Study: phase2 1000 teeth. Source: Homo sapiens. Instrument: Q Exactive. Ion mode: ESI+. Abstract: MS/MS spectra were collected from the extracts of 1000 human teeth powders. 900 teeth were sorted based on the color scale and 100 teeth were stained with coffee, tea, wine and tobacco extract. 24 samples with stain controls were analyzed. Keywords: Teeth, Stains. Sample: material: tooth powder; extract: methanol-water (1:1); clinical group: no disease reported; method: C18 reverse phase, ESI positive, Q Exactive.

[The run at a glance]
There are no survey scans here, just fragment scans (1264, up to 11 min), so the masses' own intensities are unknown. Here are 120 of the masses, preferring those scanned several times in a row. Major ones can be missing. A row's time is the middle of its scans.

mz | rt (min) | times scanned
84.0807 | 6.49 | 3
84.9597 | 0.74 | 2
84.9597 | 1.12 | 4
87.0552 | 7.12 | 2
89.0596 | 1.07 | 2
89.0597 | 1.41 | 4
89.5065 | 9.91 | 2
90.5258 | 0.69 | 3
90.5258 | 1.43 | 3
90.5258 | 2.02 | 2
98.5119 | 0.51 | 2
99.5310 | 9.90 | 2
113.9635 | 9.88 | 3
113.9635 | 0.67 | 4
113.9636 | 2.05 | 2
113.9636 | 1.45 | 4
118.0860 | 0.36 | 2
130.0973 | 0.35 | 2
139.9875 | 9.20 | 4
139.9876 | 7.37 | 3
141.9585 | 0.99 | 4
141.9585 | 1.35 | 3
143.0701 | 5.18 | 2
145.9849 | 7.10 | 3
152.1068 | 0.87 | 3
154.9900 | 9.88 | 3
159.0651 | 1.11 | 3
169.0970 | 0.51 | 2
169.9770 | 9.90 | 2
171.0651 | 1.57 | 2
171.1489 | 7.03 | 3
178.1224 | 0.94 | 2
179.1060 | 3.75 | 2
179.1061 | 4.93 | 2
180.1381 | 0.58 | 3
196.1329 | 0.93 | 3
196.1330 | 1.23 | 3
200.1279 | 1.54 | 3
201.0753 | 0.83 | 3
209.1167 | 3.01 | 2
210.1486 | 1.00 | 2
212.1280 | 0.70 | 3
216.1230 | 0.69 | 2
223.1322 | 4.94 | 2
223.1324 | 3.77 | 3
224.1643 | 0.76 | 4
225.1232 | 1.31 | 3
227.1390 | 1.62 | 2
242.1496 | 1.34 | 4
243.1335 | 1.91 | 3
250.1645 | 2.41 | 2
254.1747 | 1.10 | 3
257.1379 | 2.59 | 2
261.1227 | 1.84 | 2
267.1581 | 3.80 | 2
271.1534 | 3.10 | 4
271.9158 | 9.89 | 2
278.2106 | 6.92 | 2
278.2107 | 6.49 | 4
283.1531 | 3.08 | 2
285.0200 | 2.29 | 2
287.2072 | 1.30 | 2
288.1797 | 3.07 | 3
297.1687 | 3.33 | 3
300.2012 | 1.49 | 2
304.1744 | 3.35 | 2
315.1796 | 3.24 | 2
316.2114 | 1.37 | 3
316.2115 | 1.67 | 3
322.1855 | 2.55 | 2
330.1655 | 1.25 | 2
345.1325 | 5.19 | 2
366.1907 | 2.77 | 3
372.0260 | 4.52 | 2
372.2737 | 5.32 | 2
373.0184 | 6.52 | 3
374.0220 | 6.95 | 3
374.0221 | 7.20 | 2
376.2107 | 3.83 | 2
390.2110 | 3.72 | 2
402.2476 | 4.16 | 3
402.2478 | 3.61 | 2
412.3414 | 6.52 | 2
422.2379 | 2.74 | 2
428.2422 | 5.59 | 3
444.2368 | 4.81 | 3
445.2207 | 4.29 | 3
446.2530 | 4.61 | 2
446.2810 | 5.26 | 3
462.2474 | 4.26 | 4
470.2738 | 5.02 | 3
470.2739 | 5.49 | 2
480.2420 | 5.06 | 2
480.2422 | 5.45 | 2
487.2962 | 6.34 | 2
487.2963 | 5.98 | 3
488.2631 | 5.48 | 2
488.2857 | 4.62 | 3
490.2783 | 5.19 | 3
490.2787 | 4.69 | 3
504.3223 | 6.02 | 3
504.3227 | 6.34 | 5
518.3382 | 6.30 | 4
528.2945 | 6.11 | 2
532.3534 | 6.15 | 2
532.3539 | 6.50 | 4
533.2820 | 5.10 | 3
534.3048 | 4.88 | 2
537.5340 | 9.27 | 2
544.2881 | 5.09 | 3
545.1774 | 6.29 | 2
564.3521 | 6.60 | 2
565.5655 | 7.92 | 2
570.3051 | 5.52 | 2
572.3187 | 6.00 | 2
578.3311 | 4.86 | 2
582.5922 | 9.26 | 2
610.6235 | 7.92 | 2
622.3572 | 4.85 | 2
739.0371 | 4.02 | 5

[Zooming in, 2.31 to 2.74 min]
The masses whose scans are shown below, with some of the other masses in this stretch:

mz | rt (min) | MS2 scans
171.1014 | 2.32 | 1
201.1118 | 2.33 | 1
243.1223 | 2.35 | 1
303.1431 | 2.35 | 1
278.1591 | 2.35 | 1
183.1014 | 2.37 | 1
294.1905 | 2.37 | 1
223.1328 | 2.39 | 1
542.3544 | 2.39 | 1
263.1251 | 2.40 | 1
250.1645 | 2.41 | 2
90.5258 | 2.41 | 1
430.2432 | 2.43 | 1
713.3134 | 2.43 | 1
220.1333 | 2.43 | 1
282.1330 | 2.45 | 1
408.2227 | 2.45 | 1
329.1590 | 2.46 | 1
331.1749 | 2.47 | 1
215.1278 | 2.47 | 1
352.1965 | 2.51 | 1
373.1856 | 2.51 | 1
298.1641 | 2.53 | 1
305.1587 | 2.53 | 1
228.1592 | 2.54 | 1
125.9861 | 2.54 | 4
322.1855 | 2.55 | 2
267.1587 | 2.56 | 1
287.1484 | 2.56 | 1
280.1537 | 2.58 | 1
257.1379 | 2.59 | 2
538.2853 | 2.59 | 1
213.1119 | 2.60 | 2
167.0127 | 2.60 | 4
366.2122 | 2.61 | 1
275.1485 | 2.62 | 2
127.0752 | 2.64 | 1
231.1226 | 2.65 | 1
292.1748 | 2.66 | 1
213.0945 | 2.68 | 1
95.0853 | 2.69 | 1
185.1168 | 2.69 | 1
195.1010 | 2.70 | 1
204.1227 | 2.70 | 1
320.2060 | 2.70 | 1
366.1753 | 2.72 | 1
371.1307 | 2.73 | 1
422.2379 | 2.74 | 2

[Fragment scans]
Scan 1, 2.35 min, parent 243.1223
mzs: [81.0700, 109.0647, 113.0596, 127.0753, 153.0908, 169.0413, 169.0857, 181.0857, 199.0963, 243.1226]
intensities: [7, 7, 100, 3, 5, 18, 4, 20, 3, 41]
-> Best ion formula, uncertain: C12H19O5+. (p = 0.88).
Assigned peaks: m/z 81.0700 C6H9+; m/z 109.0647 C7H9O+; m/z 113.0596 C6H9O2+; m/z 153.0908 C9H13O2+ (loss of C3H6O3); m/z 169.0857 C9H13O3+ (loss of C3H6O2); m/z 181.0857 C10H13O3+ (loss of C2H6O2); m/z 243.1226 precursor

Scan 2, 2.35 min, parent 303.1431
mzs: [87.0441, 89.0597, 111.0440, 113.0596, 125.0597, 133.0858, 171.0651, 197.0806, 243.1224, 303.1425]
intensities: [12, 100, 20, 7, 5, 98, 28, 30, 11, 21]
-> Best ion formula, uncertain: C14H23O7+. (p = 0.53).
Assigned peaks: m/z 87.0441 C4H7O2+; m/z 89.0597 C4H9O2+; m/z 111.0440 C6H7O2+; m/z 113.0596 C6H9O2+; m/z 125.0597 C7H9O2+; m/z 133.0858 C6H13O3+; m/z 171.0651 C8H11O4+; m/z 197.0806 C10H13O4+; m/z 243.1224 C12H19O5+ (loss of C2H4O2); m/z 303.1425 precursor

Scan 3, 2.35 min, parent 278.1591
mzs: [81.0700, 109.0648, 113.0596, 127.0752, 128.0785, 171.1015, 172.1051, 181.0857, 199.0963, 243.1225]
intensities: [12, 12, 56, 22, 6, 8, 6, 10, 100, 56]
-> Composition C12H24NO6+; not identified further. (p = 1.00).
Assigned peaks: m/z 81.0700 C6H9+; m/z 109.0648 C7H9O+; m/z 113.0596 C6H9O2+; m/z 127.0752 C7H11O2+; m/z 171.1015 C9H15O3+; m/z 181.0857 C10H13O3+; m/z 199.0963 C10H15O4+; m/z 243.1225 C12H19O5+ (loss of H2O + NH3)

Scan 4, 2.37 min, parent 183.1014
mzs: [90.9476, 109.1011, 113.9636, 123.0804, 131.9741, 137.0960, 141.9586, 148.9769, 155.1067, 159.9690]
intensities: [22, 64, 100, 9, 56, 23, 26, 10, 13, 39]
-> Composition C10H15O3+; not identified further. This scan alone may not settle the call. Some main peaks are unassigned, so the spectrum may be mixed.

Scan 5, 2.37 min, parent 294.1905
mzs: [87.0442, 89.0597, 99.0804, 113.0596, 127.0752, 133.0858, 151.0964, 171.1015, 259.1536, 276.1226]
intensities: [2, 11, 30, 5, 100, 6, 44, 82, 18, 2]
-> Ion C13H28NO6+, likely [M+NH4]+ of C13H24O6; structure open. (p = 0.99).
Possible structures for C13H24O6 [M+NH4]+ (probability): CC(=O)CCCCC(=O)OCCOCCOCCO (in silico): 17%; none of these: 83%
Assigned peaks: m/z 89.0597 C4H9O2+; m/z 99.0804 C6H11O+; m/z 113.0596 C6H9O2+; m/z 127.0752 C7H11O2+; m/z 133.0858 C6H13O3+; m/z 151.0964 C6H15O4+; m/z 259.1536 C13H23O5+ (loss of H2O + NH3)

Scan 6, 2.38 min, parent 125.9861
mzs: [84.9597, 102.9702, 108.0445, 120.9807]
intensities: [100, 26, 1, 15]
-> Reads as calcium adduct ion (CaC3H4NO2+). (p = 0.65)

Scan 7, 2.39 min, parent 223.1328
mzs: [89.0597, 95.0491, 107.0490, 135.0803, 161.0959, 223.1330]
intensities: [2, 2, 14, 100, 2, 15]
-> Composition C13H19O3+; not identified further. (p = 1.00).
Assigned peaks: m/z 107.0490 C7H7O+; m/z 135.0803 C9H11O+ (loss of C4H8O2); m/z 223.1330 precursor

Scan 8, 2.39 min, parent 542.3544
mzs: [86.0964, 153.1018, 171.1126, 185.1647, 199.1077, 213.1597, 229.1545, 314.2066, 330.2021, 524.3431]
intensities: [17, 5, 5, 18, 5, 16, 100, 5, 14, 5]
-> Ion C26H48N5O7+, likely [M+H]+ of C26H47N5O7; structure open. (p = 0.99).
Assigned peaks: m/z 86.0964 C5H12N+; m/z 153.1018 C8H13N2O+; m/z 171.1126 C8H15N2O2+; m/z 185.1647 C10H21N2O+; m/z 199.1077 C9H15N2O3+; m/z 213.1597 C11H21N2O2+; m/z 229.1545 C11H21N2O3+; m/z 314.2066 C15H28N3O4+; m/z 330.2021 C15H28N3O5+; m/z 524.3431 C26H46N5O6+ (loss of H2O)

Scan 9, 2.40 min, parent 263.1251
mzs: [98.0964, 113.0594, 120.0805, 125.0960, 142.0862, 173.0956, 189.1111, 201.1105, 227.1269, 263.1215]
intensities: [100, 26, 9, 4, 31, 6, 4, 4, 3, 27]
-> Best ion formula, uncertain: C13H20NaO4+. This ion alone may not settle the call.

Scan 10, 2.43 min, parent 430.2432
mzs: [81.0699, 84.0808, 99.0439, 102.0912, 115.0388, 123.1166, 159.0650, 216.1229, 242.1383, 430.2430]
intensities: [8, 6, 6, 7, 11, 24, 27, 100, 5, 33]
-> [M+H]+ of C21H35NO8, probably COC(=O)CCC(=O)OCCN1C(C)(C)CC(OC(=O)CCC(=O)OC)CC1(C)C. (p = 0.78).
Possible structures for C21H35NO8 [M+H]+ (probability): COC(=O)CCC(=O)OCCN1C(C)(C)CC(OC(=O)CCC(=O)OC)CC1(C)C: 78%; none of these: 22%
Assigned peaks: m/z 81.0699 C6H9+; m/z 84.0808 C5H10N+ tetrahydropyridinium (piperidine type); m/z 99.0439 C5H7O2+; m/z 102.0912 C5H12NO+; m/z 115.0388 C5H7O3+ from *C(=O)CCC(=O)OC; m/z 123.1166 C9H15+; m/z 159.0650 C7H11O4+ from *CCOC(=O)CCC(=O)OC; m/z 216.1229 C10H18NO4+; m/z 242.1383 C12H20NO4+; m/z 430.2430 precursor

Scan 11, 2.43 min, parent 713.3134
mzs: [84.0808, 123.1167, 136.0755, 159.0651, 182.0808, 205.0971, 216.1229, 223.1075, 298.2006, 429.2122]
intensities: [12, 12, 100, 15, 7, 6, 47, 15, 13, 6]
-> Ion C34H45N6O11+, likely [M+H]+ of C34H44N6O11; structure open. (p = 0.90).
Possible structures for C34H44N6O11 [M+H]+ (probability): CC(C)CC(NC(=O)C1CCC(=O)N1)C(=O)NC(CO)C(=O)NC(Cc1ccc(O)cc1)C(=O)NCC(=O)NC(Cc1ccc(O)cc1)C(=O)O (in silico): 14%; CCC(C)C(NC(=O)C1CCC(=O)N1)C(=O)NC(CO)C(=O)NC(Cc1ccc(O)cc1)C(=O)NCC(=O)NC(Cc1ccc(O)cc1)C(=O)O (in silico): 4%; none of these: 82%
Assigned peaks: m/z 84.0808 C5H10N+; m/z 123.1167 C9H15+; m/z 136.0755 C8H10NO+; m/z 159.0651 C7H11O4+; m/z 182.0808 C9H12NO3+; m/z 205.0971 C11H13N2O2+; m/z 216.1229 C10H18NO4+; m/z 223.1075 C11H15N2O3+; m/z 298.2006 C16H28NO4+

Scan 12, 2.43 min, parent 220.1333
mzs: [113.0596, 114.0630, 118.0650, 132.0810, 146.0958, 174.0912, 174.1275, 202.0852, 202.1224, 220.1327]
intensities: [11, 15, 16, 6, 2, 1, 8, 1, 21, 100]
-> Ion C13H18NO2+, likely [M+H]+ of C13H17NO2; structure open. (p = 0.78).
Possible structures for C13H17NO2 [M+H]+ (probability): 2-ethyl-4-(2-methylanilino)but-2-enoic acid, CCC(=CCNc1ccccc1C)C(=O)O: 10%; 1-(4-methylanilino)cyclopentane-1-carboxylic acid, Cc1ccc(NC2(C(=O)O)CCCC2)cc1: 4%; none of these: 86%
Assigned peaks: m/z 113.0596 C6H9O2+; m/z 118.0650 C8H8N+; m/z 132.0810 C9H10N+ (loss of C4H8O2); m/z 146.0958 C10H12N+ (loss of C3H6O2); m/z 174.0912 C11H12NO+ (loss of C2H6O); m/z 174.1275 C12H16N+ (loss of CH2O2); m/z 202.1224 C13H16NO+ (loss of H2O); m/z 220.1327 precursor

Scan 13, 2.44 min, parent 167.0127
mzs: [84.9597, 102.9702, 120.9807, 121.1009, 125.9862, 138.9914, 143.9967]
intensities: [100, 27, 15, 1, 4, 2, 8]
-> Likely inorganic or metal-containing ion. (p = 0.80)

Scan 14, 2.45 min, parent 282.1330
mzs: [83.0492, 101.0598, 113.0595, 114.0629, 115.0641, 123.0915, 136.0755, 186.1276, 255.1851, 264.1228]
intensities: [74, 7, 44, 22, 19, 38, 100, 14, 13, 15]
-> Ion C14H20NO5+, likely [M+H]+ of C14H19NO5; structure open. (p = 0.82).
Assigned peaks: m/z 83.0492 C5H7O+; m/z 101.0598 C5H9O2+; m/z 113.0595 C6H9O2+; m/z 136.0755 C8H10NO+; m/z 186.1276 C13H16N+ (loss of CH4O5); m/z 264.1228 C14H18NO4+ (loss of H2O)

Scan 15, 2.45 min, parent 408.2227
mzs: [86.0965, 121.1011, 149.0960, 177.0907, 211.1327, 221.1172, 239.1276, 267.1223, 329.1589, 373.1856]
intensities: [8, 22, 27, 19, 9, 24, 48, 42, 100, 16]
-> [M+NH4]+ of C18H30O9; a weak lead is C=C(CC(C)(CC(C)(C)C(=O)OCCO)C(=O)OCCO)C(=O)OCCO or something close to it. (p = 0.50).
Assigned peaks: m/z 121.1011 C9H13+; m/z 149.0960 C10H13O+; m/z 177.0907 C11H13O2+; m/z 211.1327 C12H19O3+; m/z 221.1172 C13H17O3+; m/z 329.1589 C16H25O7+; m/z 373.1856 C18H29O8+ (loss of H2O + NH3)

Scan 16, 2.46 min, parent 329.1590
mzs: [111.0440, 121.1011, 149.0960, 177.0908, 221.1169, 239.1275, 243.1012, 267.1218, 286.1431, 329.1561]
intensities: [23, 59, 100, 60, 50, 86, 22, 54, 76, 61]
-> Precursor loses C6H12O6 to 149.0960. Small ions: 149.0960 C10H13O+, 121.1011 C9H13+, 111.0440 C6H7O2+. No formula scored well. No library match.

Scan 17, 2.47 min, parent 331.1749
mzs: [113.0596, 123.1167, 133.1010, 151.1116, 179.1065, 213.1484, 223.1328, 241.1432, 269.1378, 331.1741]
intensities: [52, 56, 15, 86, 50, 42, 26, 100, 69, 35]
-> Composition C16H27O7+; not identified further. (p = 0.97).
Assigned peaks: m/z 113.0596 C6H9O2+; m/z 123.1167 C9H15+; m/z 133.1010 C10H13+; m/z 151.1116 C10H15O+; m/z 179.1065 C11H15O2+; m/z 213.1484 C12H21O3+; m/z 223.1328 C13H19O3+; m/z 241.1432 C13H21O4+ (loss of C3H6O3); m/z 269.1378 C14H21O5+ (loss of C2H6O2); m/z 331.1741 precursor

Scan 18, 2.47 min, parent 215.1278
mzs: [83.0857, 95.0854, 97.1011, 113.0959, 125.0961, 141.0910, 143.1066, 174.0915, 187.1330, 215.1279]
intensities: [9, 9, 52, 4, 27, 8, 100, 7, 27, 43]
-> Ion C11H19O4+, likely [M+H]+ of C11H18O4; structure open. (p = 0.80).
Assigned peaks: m/z 83.0857 C6H11+; m/z 95.0854 C7H11+; m/z 97.1011 C7H13+; m/z 113.0959 C7H13O+; m/z 125.0961 C8H13O+ (loss of C3H6O3); m/z 141.0910 C8H13O2+ (loss of C3H6O2); m/z 143.1066 C8H15O2+ (loss of C3H4O2); m/z 187.1330 C10H19O3+ (loss of CO); m/z 215.1279 precursor

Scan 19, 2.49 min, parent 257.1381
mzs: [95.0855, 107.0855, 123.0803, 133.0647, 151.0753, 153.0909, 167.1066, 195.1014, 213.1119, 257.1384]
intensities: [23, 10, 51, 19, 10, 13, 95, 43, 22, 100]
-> Best ion formula, uncertain: C13H21O5+. (p = 0.83).
Assigned peaks: m/z 95.0855 C7H11+; m/z 107.0855 C8H11+; m/z 123.0803 C8H11O+; m/z 133.0647 C9H9O+; m/z 151.0753 C9H11O2+; m/z 153.0909 C9H13O2+; m/z 167.1066 C10H15O2+ (loss of C3H6O3); m/z 195.1014 C11H15O3+ (loss of C2H6O2); m/z 213.1119 C11H17O4+ (loss of C2H4O); m/z 257.1384 precursor

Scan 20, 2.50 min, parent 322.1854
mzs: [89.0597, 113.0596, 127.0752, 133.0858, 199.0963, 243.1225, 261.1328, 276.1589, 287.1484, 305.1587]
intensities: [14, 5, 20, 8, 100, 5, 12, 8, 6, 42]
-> Ion C14H28NO7+, likely [M+NH4]+ of C14H24O7; structure open. Some main peaks are unassigned, so the spectrum may be mixed.

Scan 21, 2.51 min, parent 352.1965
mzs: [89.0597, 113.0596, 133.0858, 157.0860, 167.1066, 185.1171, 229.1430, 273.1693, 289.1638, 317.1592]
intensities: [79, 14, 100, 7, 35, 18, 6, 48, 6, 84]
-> Best ion formula, uncertain: C15H30NO8+. (p = 0.65).
Assigned peaks: m/z 89.0597 C4H9O2+; m/z 113.0596 C6H9O2+; m/z 133.0858 C6H13O3+; m/z 157.0860 C8H13O3+; m/z 167.1066 C10H15O2+; m/z 185.1171 C10H17O3+; m/z 229.1430 C12H21O4+; m/z 273.1693 C14H25O5+ (loss of CH5NO3); m/z 289.1638 C14H25O6+ (loss of CH5NO2); m/z 317.1592 C15H25O7+ (loss of H2O + NH3)

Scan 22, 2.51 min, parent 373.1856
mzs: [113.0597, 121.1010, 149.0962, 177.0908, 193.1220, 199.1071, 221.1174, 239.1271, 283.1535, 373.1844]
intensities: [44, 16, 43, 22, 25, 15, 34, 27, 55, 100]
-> Elutes with scan 15, and together they fit one molecule, C18H30O9, as [M+NH4]+ there and [M+H-H2O]+ here. Without that clue: Precursor loses C6H12O6 to 193.1220. Small ions: 149.0962 C10H13O+, 121.1010 C9H13+, 113.0597 C6H9O2+. No formula scored well. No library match.

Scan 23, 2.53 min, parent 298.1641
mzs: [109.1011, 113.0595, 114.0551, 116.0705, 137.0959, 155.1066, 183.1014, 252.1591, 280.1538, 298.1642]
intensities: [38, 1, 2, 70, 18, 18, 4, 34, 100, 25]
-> Ion C15H24NO5+, likely [M+H]+ of C15H23NO5; structure open. (p = 0.99).
Possible structures for C15H23NO5 [M+H]+ (probability): CC1(C(=O)N2CCCC2C(=O)O)CCC(C(=O)O)C1(C)C: 15%; CC1(C(=O)O)CCC(C(=O)N2CCCC2C(=O)O)C1(C)C (in silico): 13%; none of these: 72%
Assigned peaks: m/z 109.1011 C8H13+; m/z 116.0705 C5H10NO2+; m/z 137.0959 C9H13O+; m/z 155.1066 C9H15O2+; m/z 252.1591 C14H22NO3+ (loss of CH2O2); m/z 280.1538 C15H22NO4+ (loss of H2O); m/z 298.1642 precursor

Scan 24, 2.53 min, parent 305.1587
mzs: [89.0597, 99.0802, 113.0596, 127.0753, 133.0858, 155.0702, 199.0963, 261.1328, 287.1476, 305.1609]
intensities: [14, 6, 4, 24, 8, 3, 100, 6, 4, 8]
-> Elutes with scan 20, and the two masses fit one molecule, C14H24O7, as [M+NH4]+ there and [M+H]+ here. That would make the ion C14H25O7+.
Assigned peaks: m/z 89.0597 C4H9O2+; m/z 99.0802 C6H11O+; m/z 113.0596 C6H9O2+; m/z 127.0753 C7H11O2+; m/z 133.0858 C6H13O3+; m/z 199.0963 C10H15O4+; m/z 261.1328 C12H21O6+ (loss of C2H4O); m/z 305.1609 precursor

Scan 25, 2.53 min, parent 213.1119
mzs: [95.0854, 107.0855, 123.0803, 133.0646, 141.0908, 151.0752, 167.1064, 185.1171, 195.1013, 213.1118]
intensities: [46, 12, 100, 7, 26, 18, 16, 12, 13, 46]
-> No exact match. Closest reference: Cantharidin, CC12C(=O)OC(=O)C1(C)C1CCC2O1 ([M+H]+ 197.0808), shifted by +16.0313 (+CH4). Formula C11H16O4, [M+H]+. The link is tentative.
Assigned peaks: m/z 95.0854 C7H11+; m/z 107.0855 C8H11+; m/z 123.0803 C8H11O+ (loss of C3H6O3); m/z 133.0646 C9H9O+; m/z 141.0908 C8H13O2+ (loss of C3H4O2); m/z 151.0752 C9H11O2+ (loss of C2H6O2); m/z 167.1064 C10H15O2+ (loss of CH2O2); m/z 185.1171 C10H17O3+ (loss of CO); m/z 195.1013 C11H15O3+ (loss of H2O); m/z 213.1118 precursor

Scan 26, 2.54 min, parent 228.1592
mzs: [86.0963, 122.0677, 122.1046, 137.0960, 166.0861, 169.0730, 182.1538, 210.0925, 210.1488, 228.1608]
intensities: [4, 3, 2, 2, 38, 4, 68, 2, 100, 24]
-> Ion C12H22NO3+, likely [M+H]+ of C12H21NO3; structure open. (p = 0.91).
Assigned peaks: m/z 166.0861 C9H12NO2+; m/z 182.1538 C11H20NO+ (loss of CH2O2); m/z 210.1488 C12H20NO2+ (loss of H2O); m/z 228.1608 precursor

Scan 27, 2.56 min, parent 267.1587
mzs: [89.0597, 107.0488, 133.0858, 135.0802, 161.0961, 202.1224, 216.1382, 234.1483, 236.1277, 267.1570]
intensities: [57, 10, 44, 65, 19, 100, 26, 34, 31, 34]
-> Ion C15H23O4+, likely [M+H]+ of C15H22O4; structure open. (p = 0.77).
Assigned peaks: m/z 107.0488 C7H7O+; m/z 135.0802 C9H11O+; m/z 161.0961 C11H13O+; m/z 267.1570 precursor

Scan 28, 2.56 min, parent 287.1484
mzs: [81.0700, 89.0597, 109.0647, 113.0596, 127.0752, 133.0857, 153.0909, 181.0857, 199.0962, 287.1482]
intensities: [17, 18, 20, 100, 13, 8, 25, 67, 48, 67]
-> Appears at about the same time as scan 20, and together they fit one molecule, C14H24O7, as [M+NH4]+ there and [M+H-H2O]+ here. The ion is then C14H23O6+.
Assigned peaks: m/z 81.0700 C6H9+; m/z 89.0597 C4H9O2+; m/z 109.0647 C7H9O+; m/z 113.0596 C6H9O2+; m/z 127.0752 C7H11O2+; m/z 133.0857 C6H13O3+; m/z 153.0909 C9H13O2+; m/z 181.0857 C10H13O3+; m/z 199.0962 C10H15O4+ (loss of C4H8O2); m/z 287.1482 precursor

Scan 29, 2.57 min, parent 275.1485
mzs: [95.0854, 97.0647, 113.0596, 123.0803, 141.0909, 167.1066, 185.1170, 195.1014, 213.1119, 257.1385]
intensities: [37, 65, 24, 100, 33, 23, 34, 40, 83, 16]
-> Ion C13H23O6+, likely [M+H]+ of C13H22O6; structure open. (p = 0.92).
Assigned peaks: m/z 95.0854 C7H11+; m/z 97.0647 C6H9O+; m/z 113.0596 C6H9O2+; m/z 123.0803 C8H11O+; m/z 141.0909 C8H13O2+; m/z 167.1066 C10H15O2+; m/z 185.1170 C10H17O3+ (loss of C3H6O3); m/z 195.1014 C11H15O3+; m/z 213.1119 C11H17O4+ (loss of C2H6O2); m/z 257.1385 C13H21O5+ (loss of H2O)

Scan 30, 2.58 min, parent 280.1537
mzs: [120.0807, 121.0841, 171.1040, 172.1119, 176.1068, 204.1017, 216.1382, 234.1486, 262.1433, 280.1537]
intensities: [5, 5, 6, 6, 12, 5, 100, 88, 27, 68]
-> Composition C15H22NO4+; not identified further. (p = 0.99).
Assigned peaks: m/z 120.0807 C8H10N+; m/z 172.1119 C12H14N+; m/z 176.1068 C11H14NO+; m/z 204.1017 C12H14NO2+ (loss of C3H8O2); m/z 216.1382 C14H18NO+ (loss of CH2O2 + H2O); m/z 234.1486 C14H20NO2+ (loss of CH2O2); m/z 262.1433 C15H20NO3+ (loss of H2O); m/z 280.1537 precursor

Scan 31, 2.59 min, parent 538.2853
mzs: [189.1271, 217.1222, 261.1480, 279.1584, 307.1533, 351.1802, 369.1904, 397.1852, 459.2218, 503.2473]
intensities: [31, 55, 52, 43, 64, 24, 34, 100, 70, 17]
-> Best ion formula, uncertain: C25H40N5O8+. This ion alone may not settle the call. (p = 0.62).
Assigned peaks: m/z 189.1271 C13H17O+; m/z 217.1222 C14H17O2+; m/z 261.1480 C16H21O3+; m/z 279.1584 C16H23O4+; m/z 307.1533 C17H23O5+; m/z 351.1802 C19H27O6+; m/z 369.1904 C19H29O7+; m/z 397.1852 C20H29O8+; m/z 459.2218 C23H31N4O6+; m/z 503.2473 C25H35N4O7+ (loss of H2O + NH3)

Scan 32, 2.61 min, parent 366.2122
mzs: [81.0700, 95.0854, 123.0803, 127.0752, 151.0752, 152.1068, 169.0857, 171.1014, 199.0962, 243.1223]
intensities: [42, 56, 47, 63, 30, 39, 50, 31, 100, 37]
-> Best ion formula, uncertain: C16H32NO8+. (p = 0.83).
Assigned peaks: m/z 81.0700 C6H9+; m/z 95.0854 C7H11+; m/z 123.0803 C8H11O+; m/z 127.0752 C7H11O2+; m/z 151.0752 C9H11O2+; m/z 152.1068 C9H14NO+; m/z 169.0857 C9H13O3+; m/z 171.1014 C9H15O3+; m/z 199.0962 C10H15O4+

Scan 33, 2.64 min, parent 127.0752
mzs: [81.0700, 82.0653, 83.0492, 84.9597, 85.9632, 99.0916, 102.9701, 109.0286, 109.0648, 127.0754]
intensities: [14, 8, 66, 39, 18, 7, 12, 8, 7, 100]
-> Composition C7H11O2+; not identified further.

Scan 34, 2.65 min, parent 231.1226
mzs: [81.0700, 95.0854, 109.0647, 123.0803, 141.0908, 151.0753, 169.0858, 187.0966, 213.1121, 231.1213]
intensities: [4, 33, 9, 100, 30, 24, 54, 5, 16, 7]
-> Ion C11H19O5+, likely [M+H]+ of C11H18O5; structure open. (p = 0.84).
Assigned peaks: m/z 81.0700 C6H9+; m/z 95.0854 C7H11+; m/z 109.0647 C7H9O+; m/z 123.0803 C8H11O+; m/z 141.0908 C8H13O2+ (loss of C3H6O3); m/z 151.0753 C9H11O2+; m/z 169.0858 C9H13O3+ (loss of C2H6O2); m/z 187.0966 C9H15O4+ (loss of C2H4O); m/z 213.1121 C11H17O4+ (loss of H2O); m/z 231.1213 precursor

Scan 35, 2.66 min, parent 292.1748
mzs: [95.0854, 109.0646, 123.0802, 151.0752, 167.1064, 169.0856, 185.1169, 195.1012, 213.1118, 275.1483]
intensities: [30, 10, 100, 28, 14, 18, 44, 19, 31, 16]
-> Comes out with scan 29, and together they fit one molecule, C13H22O6, as [M+H]+ there and [M+NH4]+ here. That would make the ion C13H26NO6+.
Assigned peaks: m/z 95.0854 C7H11+; m/z 109.0646 C7H9O+; m/z 123.0802 C8H11O+; m/z 151.0752 C9H11O2+; m/z 167.1064 C10H15O2+; m/z 185.1169 C10H17O3+; m/z 195.1012 C11H15O3+; m/z 213.1118 C11H17O4+; m/z 275.1483 C13H23O6+ (loss of NH3)

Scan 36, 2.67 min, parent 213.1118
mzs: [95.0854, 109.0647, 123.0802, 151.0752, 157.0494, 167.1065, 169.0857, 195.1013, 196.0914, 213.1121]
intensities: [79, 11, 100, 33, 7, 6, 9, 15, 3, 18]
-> Comes out with scan 34, and the two masses fit one molecule, C11H18O5, as [M+H]+ there and [M+H-H2O]+ here. So this ion is probably C11H17O4+.
Assigned peaks: m/z 95.0854 C7H11+; m/z 109.0647 C7H9O+; m/z 123.0802 C8H11O+ (loss of C3H6O3); m/z 151.0752 C9H11O2+ (loss of C2H6O2); m/z 167.1065 C10H15O2+ (loss of CH2O2); m/z 169.0857 C9H13O3+ (loss of C2H4O); m/z 195.1013 C11H15O3+ (loss of H2O); m/z 213.1121 precursor

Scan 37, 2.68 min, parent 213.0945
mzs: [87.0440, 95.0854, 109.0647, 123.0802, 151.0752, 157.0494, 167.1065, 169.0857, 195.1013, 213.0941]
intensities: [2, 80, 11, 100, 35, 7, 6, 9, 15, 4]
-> Ion C11H17O2S+, likely [M+H]+ of C11H16O2S; structure open. (p = 0.86).
Assigned peaks: m/z 95.0854 C7H11+; m/z 109.0647 C7H9O+; m/z 123.0802 C8H11O+ (loss of C3H6OS); m/z 151.0752 C9H11O2+ (loss of C2H6S); m/z 167.1065 C10H15O2+ (loss of CH2S); m/z 213.0941 precursor

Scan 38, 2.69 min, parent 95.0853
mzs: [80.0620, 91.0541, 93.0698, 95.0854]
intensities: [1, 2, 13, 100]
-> Composition C7H11+; not identified further.

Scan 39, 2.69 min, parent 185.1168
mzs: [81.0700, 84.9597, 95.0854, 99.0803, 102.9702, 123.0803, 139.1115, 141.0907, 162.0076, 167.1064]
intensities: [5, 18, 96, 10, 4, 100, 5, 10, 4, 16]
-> Composition C10H17O3+; not identified further. (p = 0.99).
Assigned peaks: m/z 81.0700 C6H9+; m/z 95.0854 C7H11+ (loss of C3H6O3); m/z 99.0803 C6H11O+ (loss of C4H6O2); m/z 123.0803 C8H11O+ (loss of C2H6O2); m/z 139.1115 C9H15O+ (loss of CH2O2); m/z 141.0907 C8H13O2+ (loss of C2H4O); m/z 167.1064 C10H15O2+ (loss of H2O)

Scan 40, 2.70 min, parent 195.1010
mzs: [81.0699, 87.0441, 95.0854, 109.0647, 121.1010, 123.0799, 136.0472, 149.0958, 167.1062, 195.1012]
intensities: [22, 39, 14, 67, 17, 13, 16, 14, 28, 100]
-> Composition C11H15O3+; not identified further. (p = 1.00).
Assigned peaks: m/z 81.0699 C6H9+; m/z 87.0441 C4H7O2+; m/z 95.0854 C7H11+; m/z 109.0647 C7H9O+ (loss of C4H6O2); m/z 121.1010 C9H13+ (loss of C2H2O3); m/z 123.0799 C8H11O+ (loss of C3H4O2); m/z 149.0958 C10H13O+ (loss of CH2O2); m/z 167.1062 C10H15O2+ (loss of CO); m/z 195.1012 precursor

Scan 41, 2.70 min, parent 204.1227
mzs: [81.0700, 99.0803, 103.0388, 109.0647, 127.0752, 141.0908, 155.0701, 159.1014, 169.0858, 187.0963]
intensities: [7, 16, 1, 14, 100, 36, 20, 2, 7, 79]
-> Composition C9H18NO4+; not identified further. (p = 1.00).
Assigned peaks: m/z 81.0700 C6H9+; m/z 99.0803 C6H11O+; m/z 109.0647 C7H9O+; m/z 127.0752 C7H11O2+ (loss of C2H7NO2); m/z 141.0908 C8H13O2+ (loss of CH5NO2); m/z 155.0701 C8H11O3+; m/z 169.0858 C9H13O3+ (loss of H2O + NH3); m/z 187.0963 C9H15O4+ (loss of NH3)

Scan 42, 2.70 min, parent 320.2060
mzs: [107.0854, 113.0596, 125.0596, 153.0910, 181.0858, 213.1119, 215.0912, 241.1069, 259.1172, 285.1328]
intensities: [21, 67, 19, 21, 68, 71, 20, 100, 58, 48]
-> Best ion formula, uncertain: C15H30NO6+. This ion alone may not settle the call. Some main peaks are unassigned, so the spectrum may be mixed.

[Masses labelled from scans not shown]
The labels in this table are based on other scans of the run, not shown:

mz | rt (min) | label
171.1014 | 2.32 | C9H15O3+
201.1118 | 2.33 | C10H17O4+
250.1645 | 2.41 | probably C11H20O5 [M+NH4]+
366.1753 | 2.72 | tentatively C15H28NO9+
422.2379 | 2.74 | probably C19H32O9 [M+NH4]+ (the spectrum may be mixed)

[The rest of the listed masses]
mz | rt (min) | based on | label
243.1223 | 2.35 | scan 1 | tentatively C12H19O5+
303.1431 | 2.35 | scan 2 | tentatively C14H23O7+
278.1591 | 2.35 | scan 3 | C12H24NO6+
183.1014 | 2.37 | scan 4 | probably C10H15O3+ (the spectrum may be mixed)
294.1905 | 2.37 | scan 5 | probably C13H24O6 [M+NH4]+
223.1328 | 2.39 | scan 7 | C13H19O3+
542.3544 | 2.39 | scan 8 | probably C26H47N5O7 [M+H]+
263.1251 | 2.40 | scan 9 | tentatively C13H20NaO4+
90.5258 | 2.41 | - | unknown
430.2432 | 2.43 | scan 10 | likely COC(=O)CCC(=O)OCCN1C(C)(C)CC(OC(=O)CCC(=O)OC)CC1(C)C, C21H35NO8 [M+H]+, usually a lab contaminant
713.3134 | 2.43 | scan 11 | probably C34H44N6O11 [M+H]+
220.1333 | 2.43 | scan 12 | probably C13H17NO2 [M+H]+
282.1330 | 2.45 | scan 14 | probably C14H19NO5 [M+H]+
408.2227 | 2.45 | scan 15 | tentatively C=C(CC(C)(CC(C)(C)C(=O)OCCO)C(=O)OCCO)C(=O)OCCO or an isomer, C18H30O9 [M+NH4]+
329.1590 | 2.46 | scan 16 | unknown
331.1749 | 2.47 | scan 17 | C16H27O7+
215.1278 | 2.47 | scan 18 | probably C11H18O4 [M+H]+
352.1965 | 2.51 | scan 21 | tentatively C15H30NO8+
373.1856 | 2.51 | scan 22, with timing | probably [M+H-H2O]+ of the molecule that gives 408.2227 (C18H30O9)
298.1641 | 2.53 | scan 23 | probably C15H23NO5 [M+H]+
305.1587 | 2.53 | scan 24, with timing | probably [M+H]+ of the molecule that gives 322.1855 (C14H24O7)
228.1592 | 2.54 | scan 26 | probably C12H21NO3 [M+H]+
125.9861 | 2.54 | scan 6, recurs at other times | probably a calcium adduct ion (perhaps background, or a peak's tail)
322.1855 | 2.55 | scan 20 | probably C14H24O7 [M+NH4]+ (the spectrum may be mixed)
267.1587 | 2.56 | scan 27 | probably C15H22O4 [M+H]+
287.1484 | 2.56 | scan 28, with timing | probably [M+H-H2O]+ of the molecule that gives 322.1855 (C14H24O7)
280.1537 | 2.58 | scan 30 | C15H22NO4+
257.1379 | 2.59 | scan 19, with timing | probably [M+H-H2O]+ of the molecule that gives 275.1485 (C13H22O6)
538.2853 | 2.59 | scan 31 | tentatively C25H40N5O8+
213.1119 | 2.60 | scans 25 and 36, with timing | probably [M+H-H2O]+ of the molecule that gives 231.1226 (C11H18O5)
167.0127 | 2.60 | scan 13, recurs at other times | probably an inorganic or metal-containing ion (perhaps background, or a peak's tail)
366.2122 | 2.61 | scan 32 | tentatively C16H32NO8+
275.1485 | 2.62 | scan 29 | probably C13H22O6 [M+H]+
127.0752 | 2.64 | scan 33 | probably C7H11O2+
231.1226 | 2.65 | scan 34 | probably C11H18O5 [M+H]+
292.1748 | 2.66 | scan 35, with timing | probably [M+NH4]+ of the molecule that gives 275.1485 (C13H22O6)
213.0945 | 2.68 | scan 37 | probably C11H16O2S [M+H]+
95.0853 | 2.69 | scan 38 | probably C7H11+
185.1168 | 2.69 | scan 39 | C10H17O3+
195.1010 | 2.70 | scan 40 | C11H15O3+
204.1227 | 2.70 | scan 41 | C9H18NO4+
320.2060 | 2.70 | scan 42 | tentatively C15H30NO6+ (the spectrum may be mixed)
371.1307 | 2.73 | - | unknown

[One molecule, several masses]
- At 2.45 min, 2 masses probably come from one molecule, tentatively C=C(CC(C)(CC(C)(C)C(=O)OCCO)C(=O)OCCO)C(=O)OCCO or an isomer (C18H30O9): 408.2227 [M+NH4]+ and 373.1856 [M+H-H2O]+.
- At 2.55 min, 3 masses probably come from one molecule, C14H24O7: 322.1855 [M+NH4]+, 305.1587 [M+H]+ and 287.1484 [M+H-H2O]+.
- At 2.62 min, 3 masses probably come from one molecule, C13H22O6: 275.1485 [M+H]+, 292.1748 [M+NH4]+ and 257.1379 [M+H-H2O]+.
- At 2.65 min, 2 masses probably come from one molecule, C11H18O5: 231.1226 [M+H]+ and 213.1119 [M+H-H2O]+.